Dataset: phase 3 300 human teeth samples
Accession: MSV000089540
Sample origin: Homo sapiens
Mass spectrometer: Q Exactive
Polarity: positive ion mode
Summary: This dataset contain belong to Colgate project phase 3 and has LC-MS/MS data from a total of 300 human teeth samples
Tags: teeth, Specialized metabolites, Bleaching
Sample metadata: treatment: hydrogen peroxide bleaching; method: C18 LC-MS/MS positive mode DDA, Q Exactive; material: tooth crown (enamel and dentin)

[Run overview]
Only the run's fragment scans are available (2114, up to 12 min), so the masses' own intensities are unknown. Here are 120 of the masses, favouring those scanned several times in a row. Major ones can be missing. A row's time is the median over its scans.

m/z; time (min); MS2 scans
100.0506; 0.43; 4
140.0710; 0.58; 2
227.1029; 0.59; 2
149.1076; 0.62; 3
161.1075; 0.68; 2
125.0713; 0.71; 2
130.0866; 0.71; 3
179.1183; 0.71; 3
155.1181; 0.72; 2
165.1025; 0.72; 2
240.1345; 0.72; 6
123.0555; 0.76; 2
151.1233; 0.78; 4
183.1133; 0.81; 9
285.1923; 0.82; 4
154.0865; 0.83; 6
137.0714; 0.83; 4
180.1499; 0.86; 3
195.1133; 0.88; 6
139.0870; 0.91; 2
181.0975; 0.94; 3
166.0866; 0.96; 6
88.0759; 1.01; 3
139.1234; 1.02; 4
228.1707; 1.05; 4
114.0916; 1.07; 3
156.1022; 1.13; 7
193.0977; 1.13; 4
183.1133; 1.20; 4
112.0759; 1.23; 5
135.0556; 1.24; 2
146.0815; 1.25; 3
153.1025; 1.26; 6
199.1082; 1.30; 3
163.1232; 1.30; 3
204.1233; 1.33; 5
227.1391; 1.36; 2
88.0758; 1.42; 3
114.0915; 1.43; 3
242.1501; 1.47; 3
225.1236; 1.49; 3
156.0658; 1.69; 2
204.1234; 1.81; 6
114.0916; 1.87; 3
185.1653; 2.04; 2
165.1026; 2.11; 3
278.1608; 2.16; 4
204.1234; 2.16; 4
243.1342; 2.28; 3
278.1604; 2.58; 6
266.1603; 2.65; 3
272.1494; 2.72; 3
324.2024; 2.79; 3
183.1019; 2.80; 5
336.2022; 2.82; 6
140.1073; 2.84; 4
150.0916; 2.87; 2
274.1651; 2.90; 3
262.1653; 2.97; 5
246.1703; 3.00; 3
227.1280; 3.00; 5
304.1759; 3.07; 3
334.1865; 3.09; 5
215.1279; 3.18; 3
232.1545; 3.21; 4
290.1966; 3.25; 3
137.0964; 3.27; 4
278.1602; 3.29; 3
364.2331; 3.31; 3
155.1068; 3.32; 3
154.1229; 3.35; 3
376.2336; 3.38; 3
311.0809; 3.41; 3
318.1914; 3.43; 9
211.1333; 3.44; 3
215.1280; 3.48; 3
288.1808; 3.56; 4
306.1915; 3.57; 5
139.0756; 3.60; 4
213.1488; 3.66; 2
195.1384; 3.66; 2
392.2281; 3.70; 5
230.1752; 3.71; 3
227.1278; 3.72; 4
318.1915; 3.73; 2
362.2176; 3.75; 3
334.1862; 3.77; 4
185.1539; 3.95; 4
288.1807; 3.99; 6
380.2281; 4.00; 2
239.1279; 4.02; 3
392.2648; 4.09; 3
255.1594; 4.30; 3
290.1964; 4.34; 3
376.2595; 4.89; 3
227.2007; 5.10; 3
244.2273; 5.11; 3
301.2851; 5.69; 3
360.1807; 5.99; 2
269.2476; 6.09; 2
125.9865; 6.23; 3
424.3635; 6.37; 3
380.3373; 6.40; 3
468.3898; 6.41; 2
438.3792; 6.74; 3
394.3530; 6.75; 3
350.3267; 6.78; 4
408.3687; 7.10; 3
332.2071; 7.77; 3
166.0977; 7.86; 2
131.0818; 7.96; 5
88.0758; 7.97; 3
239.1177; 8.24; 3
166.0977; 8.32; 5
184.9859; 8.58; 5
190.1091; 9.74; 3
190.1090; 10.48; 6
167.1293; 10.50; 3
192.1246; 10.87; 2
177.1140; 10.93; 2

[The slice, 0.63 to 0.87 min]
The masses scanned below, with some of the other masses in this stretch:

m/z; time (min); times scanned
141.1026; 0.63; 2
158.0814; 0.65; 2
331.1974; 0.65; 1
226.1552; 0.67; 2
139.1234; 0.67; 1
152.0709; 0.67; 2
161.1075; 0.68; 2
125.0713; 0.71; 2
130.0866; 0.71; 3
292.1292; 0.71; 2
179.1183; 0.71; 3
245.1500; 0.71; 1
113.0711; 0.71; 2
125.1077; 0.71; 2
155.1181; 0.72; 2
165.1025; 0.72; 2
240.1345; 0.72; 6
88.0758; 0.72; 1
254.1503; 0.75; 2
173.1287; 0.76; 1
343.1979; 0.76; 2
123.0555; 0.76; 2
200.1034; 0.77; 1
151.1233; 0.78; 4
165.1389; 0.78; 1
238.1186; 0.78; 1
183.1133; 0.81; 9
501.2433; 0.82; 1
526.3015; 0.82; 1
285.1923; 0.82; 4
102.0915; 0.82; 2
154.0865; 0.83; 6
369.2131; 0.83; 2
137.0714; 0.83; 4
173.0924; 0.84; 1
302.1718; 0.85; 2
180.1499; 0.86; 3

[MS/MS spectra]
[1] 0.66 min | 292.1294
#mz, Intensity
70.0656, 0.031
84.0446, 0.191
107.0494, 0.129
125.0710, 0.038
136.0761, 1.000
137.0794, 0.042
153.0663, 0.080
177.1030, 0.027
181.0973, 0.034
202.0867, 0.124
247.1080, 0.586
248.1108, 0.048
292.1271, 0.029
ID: Tentative composition C14H18N3O4+. (p = 0.76).
Peak assignments: 292.1271 C14H18N3O4+ precursor; 247.1080 C13H15N2O3+ (CH3NO lost); 202.0867 C12H12NO2+ (C2H6N2O2 lost); 153.0663 C7H9N2O2+ (C7H9NO2 lost); 136.0761 C8H10NO+ (C6H8N2O3 lost); 107.0494 C7H7O+ (C7H11N3O3 lost); 84.0446 C4H6NO+

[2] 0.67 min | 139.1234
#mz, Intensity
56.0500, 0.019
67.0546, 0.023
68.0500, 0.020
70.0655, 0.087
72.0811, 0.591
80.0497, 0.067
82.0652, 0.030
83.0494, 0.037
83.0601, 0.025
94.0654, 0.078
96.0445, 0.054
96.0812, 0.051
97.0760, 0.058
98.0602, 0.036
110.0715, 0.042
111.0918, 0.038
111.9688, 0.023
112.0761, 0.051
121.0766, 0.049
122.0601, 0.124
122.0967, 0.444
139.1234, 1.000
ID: The ion is C8H15N2+. (p = 1.00).
Peak assignments: 139.1234 C8H15N2+ precursor; 122.0967 C8H12N+ (NH3 lost); 111.0918 C6H11N2+ (C2H4 lost); 97.0760 C5H9N2+ (C3H6 lost); 96.0812 C6H10N+ (C2H5N lost); 94.0654 C6H8N+ (C2H7N lost); 83.0601 C4H7N2+ (C4H8 lost); 82.0652 C5H8N+ (C3H7N lost); 80.0497 C5H6N+ (C3H9N lost); 72.0811 C4H10N+ (C4H5N lost); 70.0655 C4H8N+ (C4H7N lost)
Candidates for C8H14N2 [M+H]+, with the chance of each: 4-pyrrol-1-ylbutan-1-amine, NCCCCn1cccc1: 25%; something else: 75%

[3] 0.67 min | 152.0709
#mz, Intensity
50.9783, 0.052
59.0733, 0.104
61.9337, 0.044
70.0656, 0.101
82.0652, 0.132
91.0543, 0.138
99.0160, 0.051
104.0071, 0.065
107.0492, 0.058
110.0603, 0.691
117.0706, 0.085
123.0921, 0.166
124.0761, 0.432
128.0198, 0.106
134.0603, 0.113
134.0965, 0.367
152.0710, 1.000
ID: The ion is C8H10NO2+. (p = 1.00).
Peak assignments: 152.0710 C8H10NO2+ precursor; 134.0603 C8H8NO+ (H2O lost); 124.0761 C7H10NO+ (CO lost); 110.0603 C6H8NO+ (C2H2O lost); 107.0492 C7H7O+ (CH3NO lost); 91.0543 C7H7+ (CH3NO2 lost); 82.0652 C5H8N+ (C3H2O2 lost); 70.0656 C4H8N+ (C4H2O2 lost)
Candidates for C8H9NO2 [M+H]+, with the chance of each: Acetaminophen, CC(=O)Nc1ccc(O)cc1: 30%; something else: 70%

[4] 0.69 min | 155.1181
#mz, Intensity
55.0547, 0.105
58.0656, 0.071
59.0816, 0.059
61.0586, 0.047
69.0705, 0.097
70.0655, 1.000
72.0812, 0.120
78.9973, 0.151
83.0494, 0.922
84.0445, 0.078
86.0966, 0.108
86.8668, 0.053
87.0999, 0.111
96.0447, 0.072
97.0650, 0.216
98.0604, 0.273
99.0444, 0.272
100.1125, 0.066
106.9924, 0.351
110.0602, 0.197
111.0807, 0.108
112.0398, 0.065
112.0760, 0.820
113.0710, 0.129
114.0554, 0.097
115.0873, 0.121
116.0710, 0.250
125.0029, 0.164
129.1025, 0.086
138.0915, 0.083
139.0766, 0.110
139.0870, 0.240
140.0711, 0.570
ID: The ion is C8H15N2O+. (p = 0.99).
Peak assignments: 139.0870 C7H11N2O+ (CH4 lost); 138.0915 C8H12NO+ (NH3 lost); 129.1025 C6H13N2O+ (C2H2 lost); 115.0873 C5H11N2O+ (C3H4 lost); 113.0710 C5H9N2O+ (C3H6 lost); 112.0760 C6H10NO+ (C2H5N lost); 111.0807 C7H11O+ (CH4N2 lost); 110.0602 C6H8NO+ (C2H7N lost); 100.1125 C6H14N+ (C2HNO lost); 98.0604 C5H8NO+ (C3H7N lost); 97.0650 C6H9O+ (C2H6N2 lost); 96.0447 C5H6NO+ (C3H9N lost); 86.0966 C5H12N+ (C3H3NO lost); 84.0445 C4H6NO+ (C4H9N lost); 83.0494 C5H7O+ (C3H8N2 lost); 72.0812 C4H10N+ (C4H5NO lost); 70.0655 C4H8N+ (C4H7NO lost); 69.0705 C5H9+ (C3H6N2O lost); 58.0656 C3H8N+ (C5H7NO lost); 55.0547 C4H7+ (C4H8N2O lost)

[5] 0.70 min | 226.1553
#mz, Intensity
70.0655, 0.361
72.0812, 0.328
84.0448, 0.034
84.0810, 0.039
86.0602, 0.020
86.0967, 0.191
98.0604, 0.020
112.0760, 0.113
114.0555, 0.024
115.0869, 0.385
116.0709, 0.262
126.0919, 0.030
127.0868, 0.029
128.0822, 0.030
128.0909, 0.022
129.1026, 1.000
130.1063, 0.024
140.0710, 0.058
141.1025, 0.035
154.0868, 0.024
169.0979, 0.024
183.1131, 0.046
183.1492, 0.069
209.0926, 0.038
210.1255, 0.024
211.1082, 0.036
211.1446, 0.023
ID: The ion is C11H20N3O2+. (p = 0.99).
Peak assignments: 183.1492 C10H19N2O+ (HNCO lost); 183.1131 C9H15N2O2+ (C2H5N lost); 140.0710 C7H10NO2+ (C4H10N2 lost); 129.1026 C6H13N2O+ (C5H7NO lost); 116.0709 C5H10NO2+ (C6H10N2 lost); 115.0869 C5H11N2O+ (C6H9NO lost); 112.0760 C6H10NO+ (C5H10N2O lost); 86.0967 C5H12N+ (C6H8N2O2 lost); 72.0812 C4H10N+ (C7H10N2O2 lost); 70.0655 C4H8N+ (C7H12N2O2 lost)

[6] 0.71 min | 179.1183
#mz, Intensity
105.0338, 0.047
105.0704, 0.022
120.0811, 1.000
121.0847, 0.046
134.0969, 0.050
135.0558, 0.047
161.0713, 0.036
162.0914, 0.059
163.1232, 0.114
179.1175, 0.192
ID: The ion is C10H15N2O+. (p = 1.00).
Peak assignments: 179.1175 C10H15N2O+ precursor; 162.0914 C10H12NO+ (NH3 lost); 135.0558 C7H7N2O+ (C3H8 lost); 134.0969 C9H12N+ (CH3NO lost); 120.0811 C8H10N+ (C2H5NO lost); 105.0338 C7H5O+ (C3H10N2 lost)

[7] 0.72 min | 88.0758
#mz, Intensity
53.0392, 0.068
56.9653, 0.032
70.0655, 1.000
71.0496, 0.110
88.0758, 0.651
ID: C4H10NO+; most likely C4H9NO as [M+H]+. No structure assigned. (p = 0.86).
Peak assignments: 88.0758 C4H10NO+ precursor; 71.0496 C4H7O+ (NH3 lost); 70.0655 C4H8N+ (H2O lost); 53.0392 C4H5+ (H2O + NH3 lost)
Candidates for C4H9NO [M+H]+, with the chance of each: 3-aminobut-3-en-2-ol, C=C(N)C(C)O: 12%; 1-aminobut-3-en-1-ol, C=CCC(N)O: 4%; 2-methylazetidin-2-ol, CC1(O)CCN1: 4%; something else: 80%

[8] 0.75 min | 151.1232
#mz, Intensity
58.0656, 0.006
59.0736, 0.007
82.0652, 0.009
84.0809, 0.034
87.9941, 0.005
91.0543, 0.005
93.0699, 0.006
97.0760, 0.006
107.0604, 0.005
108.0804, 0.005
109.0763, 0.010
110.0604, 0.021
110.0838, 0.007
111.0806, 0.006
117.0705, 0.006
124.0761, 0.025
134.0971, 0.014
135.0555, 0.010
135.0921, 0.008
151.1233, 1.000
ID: The ion is C9H15N2+. (p = 0.99).
Peak assignments: 151.1233 C9H15N2+ precursor; 135.0921 C8H11N2+ (CH4 lost); 134.0971 C9H12N+ (NH3 lost); 109.0763 C6H9N2+ (C3H6 lost); 108.0804 C7H10N+ (C2H5N lost); 107.0604 C6H7N2+ (C3H8 lost); 97.0760 C5H9N2+ (C4H6 lost); 93.0699 C7H9+ (C2H6N2 lost); 91.0543 C7H7+ (C2H8N2 lost); 84.0809 C5H10N+ (C4H5N lost); 82.0652 C5H8N+ (C4H7N lost); 58.0656 C3H8N+ (C6H7N lost)

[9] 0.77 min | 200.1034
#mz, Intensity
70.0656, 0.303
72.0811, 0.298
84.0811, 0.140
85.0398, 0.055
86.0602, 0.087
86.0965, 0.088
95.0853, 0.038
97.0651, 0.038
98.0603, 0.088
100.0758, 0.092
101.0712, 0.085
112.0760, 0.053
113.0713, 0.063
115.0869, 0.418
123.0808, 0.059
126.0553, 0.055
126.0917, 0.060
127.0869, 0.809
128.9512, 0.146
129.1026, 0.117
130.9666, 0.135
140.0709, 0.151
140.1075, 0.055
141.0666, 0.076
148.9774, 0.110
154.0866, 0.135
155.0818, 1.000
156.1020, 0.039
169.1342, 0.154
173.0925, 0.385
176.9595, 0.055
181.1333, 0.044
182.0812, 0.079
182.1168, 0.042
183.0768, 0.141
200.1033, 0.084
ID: C8H14N3O3+; most likely C8H13N3O3 as [M+H]+. No structure assigned. (p = 0.81).
Peak assignments: 200.1033 C8H14N3O3+ precursor; 183.0768 C8H11N2O3+ (NH3 lost); 173.0925 C7H13N2O3+ (HCN lost); 155.0818 C7H11N2O2+ (CH3NO lost); 141.0666 C6H9N2O2+ (C2H5NO lost); 140.0709 C7H10NO2+ (CH4N2O lost); 129.1026 C6H13N2O+ (C2HNO2 lost); 127.0869 C6H11N2O+ (C2H3NO2 lost); 126.0917 C7H12NO+ (CH2N2O2 lost); 126.0553 C6H8NO2+ (C2H6N2O lost); 115.0869 C5H11N2O+ (C3H3NO2 lost); 113.0713 C5H9N2O+ (C3H5NO2 lost); 112.0760 C6H10NO+ (C2H4N2O2 lost); 101.0712 C4H9N2O+ (C4H5NO2 lost); 100.0758 C5H10NO+ (C3H4N2O2 lost); 98.0603 C5H8NO+ (C3H6N2O2 lost); 86.0965 C5H12N+ (C3H2N2O3 lost); 86.0602 C4H8NO+ (C4H6N2O2 lost); 85.0398 C3H5N2O+ (C5H9NO2 lost); 84.0811 C5H10N+ (C3H4N2O3 lost); 72.0811 C4H10N+ (C4H4N2O3 lost); 70.0656 C4H8N+ (C4H6N2O3 lost)

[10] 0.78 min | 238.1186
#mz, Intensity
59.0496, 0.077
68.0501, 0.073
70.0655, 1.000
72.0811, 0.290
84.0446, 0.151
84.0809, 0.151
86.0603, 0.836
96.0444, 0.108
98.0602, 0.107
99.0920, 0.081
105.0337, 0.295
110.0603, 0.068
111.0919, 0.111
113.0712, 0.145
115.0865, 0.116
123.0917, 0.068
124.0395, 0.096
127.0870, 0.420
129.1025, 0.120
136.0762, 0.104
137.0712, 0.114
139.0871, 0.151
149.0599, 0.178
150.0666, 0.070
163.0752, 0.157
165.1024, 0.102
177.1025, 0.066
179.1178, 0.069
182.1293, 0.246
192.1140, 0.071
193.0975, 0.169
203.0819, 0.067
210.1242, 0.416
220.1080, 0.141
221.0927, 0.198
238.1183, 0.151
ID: C11H16N3O3+; most likely C11H15N3O3 as [M+H]+. No structure assigned. (p = 0.81).
Peak assignments: 238.1183 C11H16N3O3+ precursor; 221.0927 C11H13N2O3+ (NH3 lost); 220.1080 C11H14N3O2+ (H2O lost); 210.1242 C10H16N3O2+ (CO lost); 203.0819 C11H11N2O2+ (H2O + NH3 lost); 193.0975 C10H13N2O2+ (CH3NO lost); 192.1140 C10H14N3O+ (CH2O2 lost); 182.1293 C9H16N3O+ (C2O2 lost); 179.1178 C10H15N2O+ (CHNO2 lost); 177.1025 C10H13N2O+ (CH3NO2 lost); 165.1024 C9H13N2O+ (C2H3NO2 lost); 163.0752 C10H11O2+ (CH5N3O lost); 150.0666 C7H8N3O+ (C4H8O2 lost); 149.0599 C9H9O2+ (C2H7N3O lost); 139.0871 C7H11N2O+ (C4H5NO2 lost); 137.0712 C7H9N2O+ (C4H7NO2 lost); 136.0762 C8H10NO+ (C3H6N2O2 lost); 129.1025 C6H13N2O+ (C5H3NO2 lost); 127.0870 C6H11N2O+ (C5H5NO2 lost); 124.0395 C6H6NO2+ (C5H10N2O lost); 123.0917 C7H11N2+ (C4H5NO3 lost); 115.0865 C5H11N2O+ (C6H5NO2 lost); 113.0712 C5H9N2O+ (C6H7NO2 lost); 111.0919 C6H11N2+ (C5H5NO3 lost); 110.0603 C6H8NO+ (C5H8N2O2 lost); 105.0337 C7H5O+ (C4H11N3O2 lost); 99.0920 C5H11N2+ (C6H5NO3 lost); 98.0602 C5H8NO+ (C6H8N2O2 lost); 96.0444 C5H6NO+ (C6H10N2O2 lost); 86.0603 C4H8NO+ (C7H8N2O2 lost); 84.0809 C5H10N+ (C6H6N2O3 lost); 84.0446 C4H6NO+ (C7H10N2O2 lost); 72.0811 C4H10N+ (C7H6N2O3 lost); 70.0655 C4H8N+ (C7H8N2O3 lost); 68.0501 C4H6N+ (C7H10N2O3 lost); 59.0496 C3H7O+ (C8H9N3O2 lost)
Candidates for C11H15N3O3 [M+H]+, with the chance of each: Cn1c(N2CCCC2)c(C=O)c(=O)n(C)c1=O: 18%; CC=C1NC(=O)C2CCCN2C(=O)CNC1=O (in silico): 4%; something else: 78%

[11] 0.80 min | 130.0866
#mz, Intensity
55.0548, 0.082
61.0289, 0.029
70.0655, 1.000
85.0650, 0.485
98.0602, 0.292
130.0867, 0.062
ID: The ion is C6H12NO2+. Possibly formed in the source. (p = 1.00).
Peak assignments: 130.0867 C6H12NO2+ precursor; 98.0602 C5H8NO+ (CH4O lost); 85.0650 C5H9O+ (CH3NO lost); 70.0655 C4H8N+ (C2H4O2 lost); 55.0548 C4H7+ (C2H5NO2 lost)

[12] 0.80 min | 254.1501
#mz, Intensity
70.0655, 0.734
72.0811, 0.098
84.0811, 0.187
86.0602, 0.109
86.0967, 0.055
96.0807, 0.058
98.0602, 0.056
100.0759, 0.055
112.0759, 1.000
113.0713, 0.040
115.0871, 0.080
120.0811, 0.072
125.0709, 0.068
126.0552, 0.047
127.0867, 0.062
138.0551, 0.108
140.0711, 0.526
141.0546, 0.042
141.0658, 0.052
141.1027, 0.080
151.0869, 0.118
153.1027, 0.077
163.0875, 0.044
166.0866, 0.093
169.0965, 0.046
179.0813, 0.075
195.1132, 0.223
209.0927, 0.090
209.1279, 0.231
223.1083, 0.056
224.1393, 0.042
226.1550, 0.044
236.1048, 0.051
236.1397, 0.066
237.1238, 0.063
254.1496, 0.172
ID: C12H20N3O3+; most likely C12H19N3O3 as [M+H]+. No structure assigned. (p = 0.89). Class: Carboxylic acids and derivatives.
Peak assignments: 254.1496 C12H20N3O3+ precursor; 237.1238 C12H17N2O3+ (NH3 lost); 236.1397 C12H18N3O2+ (H2O lost); 226.1550 C11H20N3O2+ (CO lost); 224.1393 C11H18N3O2+ (CH2O lost); 223.1083 C11H15N2O3+ (CH5N lost); 209.0927 C10H13N2O3+ (C2H7N lost); 195.1132 C10H15N2O2+ (C2H5NO lost); 179.0813 C9H11N2O2+ (C3H9NO lost); 166.0866 C9H12NO2+ (C3H8N2O lost); 163.0875 C9H11N2O+ (C3H9NO2 lost); 153.1027 C8H13N2O+ (C4H7NO2 lost); 151.0869 C8H11N2O+ (C4H9NO2 lost); 141.1027 C7H13N2O+ (C5H7NO2 lost); 141.0658 C6H9N2O2+ (C6H11NO lost); 141.0546 C7H9O3+ (C5H11N3 lost); 140.0711 C7H10NO2+ (C5H10N2O lost); 138.0551 C7H8NO2+ (C5H12N2O lost); 127.0867 C6H11N2O+ (C6H9NO2 lost); 126.0552 C6H8NO2+ (C6H12N2O lost); 125.0709 C6H9N2O+ (C6H11NO2 lost); 120.0811 C8H10N+ (C4H10N2O3 lost); 115.0871 C5H11N2O+ (C7H9NO2 lost); 113.0713 C5H9N2O+ (C7H11NO2 lost); 112.0759 C6H10NO+ (C6H10N2O2 lost); 100.0759 C5H10NO+ (C7H10N2O2 lost); 98.0602 C5H8NO+ (C7H12N2O2 lost); 96.0807 C6H10N+ (C6H10N2O3 lost); 86.0967 C5H12N+ (C7H8N2O3 lost); 86.0602 C4H8NO+ (C8H12N2O2 lost); 84.0811 C5H10N+ (C7H10N2O3 lost); 72.0811 C4H10N+ (C8H10N2O3 lost); 70.0655 C4H8N+ (C8H12N2O3 lost)
Candidates for C12H19N3O3 [M+H]+, with the chance of each: CC(=O)N1CCCC1C(=O)N1CCCC1C(N)=O: 49%; CC=C(NC(=O)C1CCCN1C(C)=O)C(=O)NC: 3%; something else: 48%

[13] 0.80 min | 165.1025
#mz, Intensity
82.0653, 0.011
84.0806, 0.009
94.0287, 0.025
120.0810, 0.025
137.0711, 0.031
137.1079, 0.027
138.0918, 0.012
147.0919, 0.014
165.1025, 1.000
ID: The ion is C9H13N2O+. (p = 0.99).
Peak assignments: 165.1025 C9H13N2O+ precursor; 147.0919 C9H11N2+ (H2O lost); 138.0918 C8H12NO+ (HCN lost); 137.1079 C8H13N2+ (CO lost); 137.0711 C7H9N2O+ (C2H4 lost); 120.0810 C8H10N+ (CH3NO lost); 94.0287 C5H4NO+ (C4H9N lost); 84.0806 C5H10N+ (C4H3NO lost); 82.0653 C5H8N+ (C4H5NO lost)

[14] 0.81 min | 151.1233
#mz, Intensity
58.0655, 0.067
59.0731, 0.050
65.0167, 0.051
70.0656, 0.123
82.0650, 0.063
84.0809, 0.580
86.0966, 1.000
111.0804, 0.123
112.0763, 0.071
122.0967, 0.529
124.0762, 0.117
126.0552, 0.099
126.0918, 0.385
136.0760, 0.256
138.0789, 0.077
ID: The ion is C9H15N2+. (p = 0.97).
Peak assignments: 122.0967 C8H12N+ (CH3N lost); 86.0966 C5H12N+ (C4H3N lost); 84.0809 C5H10N+ (C4H5N lost); 82.0650 C5H8N+ (C4H7N lost); 70.0656 C4H8N+ (C5H7N lost); 58.0655 C3H8N+ (C6H7N lost)

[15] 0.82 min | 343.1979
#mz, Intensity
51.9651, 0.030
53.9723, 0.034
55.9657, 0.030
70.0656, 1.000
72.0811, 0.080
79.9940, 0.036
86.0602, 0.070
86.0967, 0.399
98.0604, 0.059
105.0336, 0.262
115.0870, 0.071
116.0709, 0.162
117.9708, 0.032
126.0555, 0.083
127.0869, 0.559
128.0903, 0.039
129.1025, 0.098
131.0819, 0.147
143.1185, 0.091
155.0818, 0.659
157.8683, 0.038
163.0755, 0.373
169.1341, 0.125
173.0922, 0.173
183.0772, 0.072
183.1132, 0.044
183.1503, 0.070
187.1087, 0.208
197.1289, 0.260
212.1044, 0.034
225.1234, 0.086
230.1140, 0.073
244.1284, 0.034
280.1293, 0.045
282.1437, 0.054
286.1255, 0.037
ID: C15H27N4O5+; most likely C15H26N4O5 as [M+H]+. No structure assigned. (p = 0.99). Class: Polypeptides.
Peak assignments: 280.1293 C13H18N3O4+; 230.1140 C9H16N3O4+ (C6H11NO lost); 225.1234 C11H17N2O3+ (C4H10N2O2 lost); 197.1289 C10H17N2O2+ (C5H10N2O3 lost); 187.1087 C8H15N2O3+ (C7H12N2O2 lost); 183.1503 C10H19N2O+ (C5H8N2O4 lost); 183.1132 C9H15N2O2+ (C6H12N2O3 lost); 183.0772 C8H11N2O3+ (C7H16N2O2 lost); 173.0922 C7H13N2O3+ (C8H14N2O2 lost); 169.1341 C9H17N2O+ (C6H10N2O4 lost); 163.0755 C10H11O2+ (C5H16N4O3 lost); 155.0818 C7H11N2O2+ (C8H16N2O3 lost); 143.1185 C7H15N2O+; 131.0819 C5H11N2O2+; 129.1025 C6H13N2O+; 127.0869 C6H11N2O+; 126.0555 C6H8NO2+; 116.0709 C5H10NO2+; 115.0870 C5H11N2O+; 105.0336 C7H5O+; 98.0604 C5H8NO+; 86.0967 C5H12N+; 86.0602 C4H8NO+; 72.0811 C4H10N+; 70.0656 C4H8N+

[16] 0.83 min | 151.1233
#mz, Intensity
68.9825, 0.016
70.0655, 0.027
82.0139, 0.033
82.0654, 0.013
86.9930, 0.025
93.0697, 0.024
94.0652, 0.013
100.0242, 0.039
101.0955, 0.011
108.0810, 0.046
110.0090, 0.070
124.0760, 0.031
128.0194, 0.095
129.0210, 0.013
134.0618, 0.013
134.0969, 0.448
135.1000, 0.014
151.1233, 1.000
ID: The ion is C9H15N2+. (p = 0.97).
Peak assignments: 151.1233 C9H15N2+ precursor; 134.0969 C9H12N+ (NH3 lost); 108.0810 C7H10N+ (C2H5N lost); 93.0697 C7H9+ (C2H6N2 lost); 70.0655 C4H8N+ (C5H7N lost)

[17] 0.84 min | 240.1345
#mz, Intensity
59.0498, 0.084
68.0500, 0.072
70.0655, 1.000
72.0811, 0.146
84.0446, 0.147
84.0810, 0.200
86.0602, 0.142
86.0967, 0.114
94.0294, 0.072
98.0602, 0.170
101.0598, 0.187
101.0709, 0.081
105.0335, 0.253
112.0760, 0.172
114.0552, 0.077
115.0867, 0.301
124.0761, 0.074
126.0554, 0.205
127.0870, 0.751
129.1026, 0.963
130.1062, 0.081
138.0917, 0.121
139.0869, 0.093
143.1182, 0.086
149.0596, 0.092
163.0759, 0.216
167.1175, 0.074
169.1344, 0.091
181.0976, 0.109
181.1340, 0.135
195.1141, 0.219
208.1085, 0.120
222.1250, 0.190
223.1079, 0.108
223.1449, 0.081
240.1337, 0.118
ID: C11H18N3O3+; most likely C11H17N3O3 as [M+H]+. No structure assigned. (p = 0.73).
Peak assignments: 240.1337 C11H18N3O3+ precursor; 223.1079 C11H15N2O3+ (NH3 lost); 222.1250 C11H16N3O2+ (H2O lost); 208.1085 C10H14N3O2+ (CH4O lost); 195.1141 C10H15N2O2+ (CH3NO lost); 181.1340 C10H17N2O+ (CHNO2 lost); 181.0976 C9H13N2O2+ (C2H5NO lost); 169.1344 C9H17N2O+ (C2HNO2 lost); 167.1175 C9H15N2O+ (C2H3NO2 lost); 163.0759 C10H11O2+ (CH7N3O lost); 149.0596 C9H9O2+ (C2H9N3O lost); 143.1182 C7H15N2O+ (C4H3NO2 lost); 139.0869 C7H11N2O+ (C4H7NO2 lost); 138.0917 C8H12NO+ (C3H6N2O2 lost); 129.1026 C6H13N2O+ (C5H5NO2 lost); 127.0870 C6H11N2O+ (C5H7NO2 lost); 126.0554 C6H8NO2+ (C5H10N2O lost); 124.0761 C7H10NO+ (C4H8N2O2 lost); 115.0867 C5H11N2O+ (C6H7NO2 lost); 114.0552 C5H8NO2+ (C6H10N2O lost); 112.0760 C6H10NO+ (C5H8N2O2 lost); 105.0335 C7H5O+ (C4H13N3O2 lost); 101.0709 C4H9N2O+ (C7H9NO2 lost); 101.0598 C5H9O2+ (C6H9N3O lost); 98.0602 C5H8NO+ (C6H10N2O2 lost); 94.0294 C5H4NO+ (C6H14N2O2 lost); 86.0967 C5H12N+ (C6H6N2O3 lost); 86.0602 C4H8NO+ (C7H10N2O2 lost); 84.0810 C5H10N+ (C6H8N2O3 lost); 84.0446 C4H6NO+ (C7H12N2O2 lost); 72.0811 C4H10N+ (C7H8N2O3 lost); 70.0655 C4H8N+ (C7H10N2O3 lost); 68.0500 C4H6N+ (C7H12N2O3 lost); 59.0498 C3H7O+ (C8H11N3O2 lost)
Candidates for C11H17N3O3 [M+H]+, with the chance of each: O=C1CCC(C(=O)NCC(=O)N2CCCC2)N1: 20%; something else: 80%

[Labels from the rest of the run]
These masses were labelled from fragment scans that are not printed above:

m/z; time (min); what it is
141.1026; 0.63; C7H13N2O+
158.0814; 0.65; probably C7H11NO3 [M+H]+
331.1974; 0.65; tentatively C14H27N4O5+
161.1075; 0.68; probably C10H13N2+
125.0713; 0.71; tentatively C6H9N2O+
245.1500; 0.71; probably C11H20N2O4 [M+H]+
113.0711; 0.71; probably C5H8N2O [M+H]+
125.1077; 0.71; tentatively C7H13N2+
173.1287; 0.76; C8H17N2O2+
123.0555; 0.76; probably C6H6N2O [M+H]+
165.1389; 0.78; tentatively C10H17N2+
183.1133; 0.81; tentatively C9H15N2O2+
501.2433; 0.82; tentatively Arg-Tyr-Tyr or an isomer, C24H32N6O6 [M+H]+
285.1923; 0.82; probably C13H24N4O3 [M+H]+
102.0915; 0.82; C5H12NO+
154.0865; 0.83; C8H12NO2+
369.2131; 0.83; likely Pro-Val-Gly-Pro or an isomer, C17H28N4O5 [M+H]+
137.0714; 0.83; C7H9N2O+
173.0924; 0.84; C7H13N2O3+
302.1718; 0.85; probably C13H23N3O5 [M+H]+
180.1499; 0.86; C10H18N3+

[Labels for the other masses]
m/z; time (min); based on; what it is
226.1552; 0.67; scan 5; C11H20N3O2+
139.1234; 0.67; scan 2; C8H15N2+
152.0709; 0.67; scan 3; C8H10NO2+
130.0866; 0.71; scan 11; C6H12NO2+
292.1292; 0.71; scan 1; tentatively C14H18N3O4+
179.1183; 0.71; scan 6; C10H15N2O+
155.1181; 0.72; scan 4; C8H15N2O+
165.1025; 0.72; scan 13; C9H13N2O+
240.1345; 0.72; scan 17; probably C11H17N3O3 [M+H]+
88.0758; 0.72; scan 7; probably C4H9NO [M+H]+
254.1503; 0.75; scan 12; probably C12H19N3O3 [M+H]+
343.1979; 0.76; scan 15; probably C15H26N4O5 [M+H]+
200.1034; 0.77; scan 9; probably C8H13N3O3 [M+H]+
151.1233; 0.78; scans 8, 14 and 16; C9H15N2+
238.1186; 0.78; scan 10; probably C11H15N3O3 [M+H]+
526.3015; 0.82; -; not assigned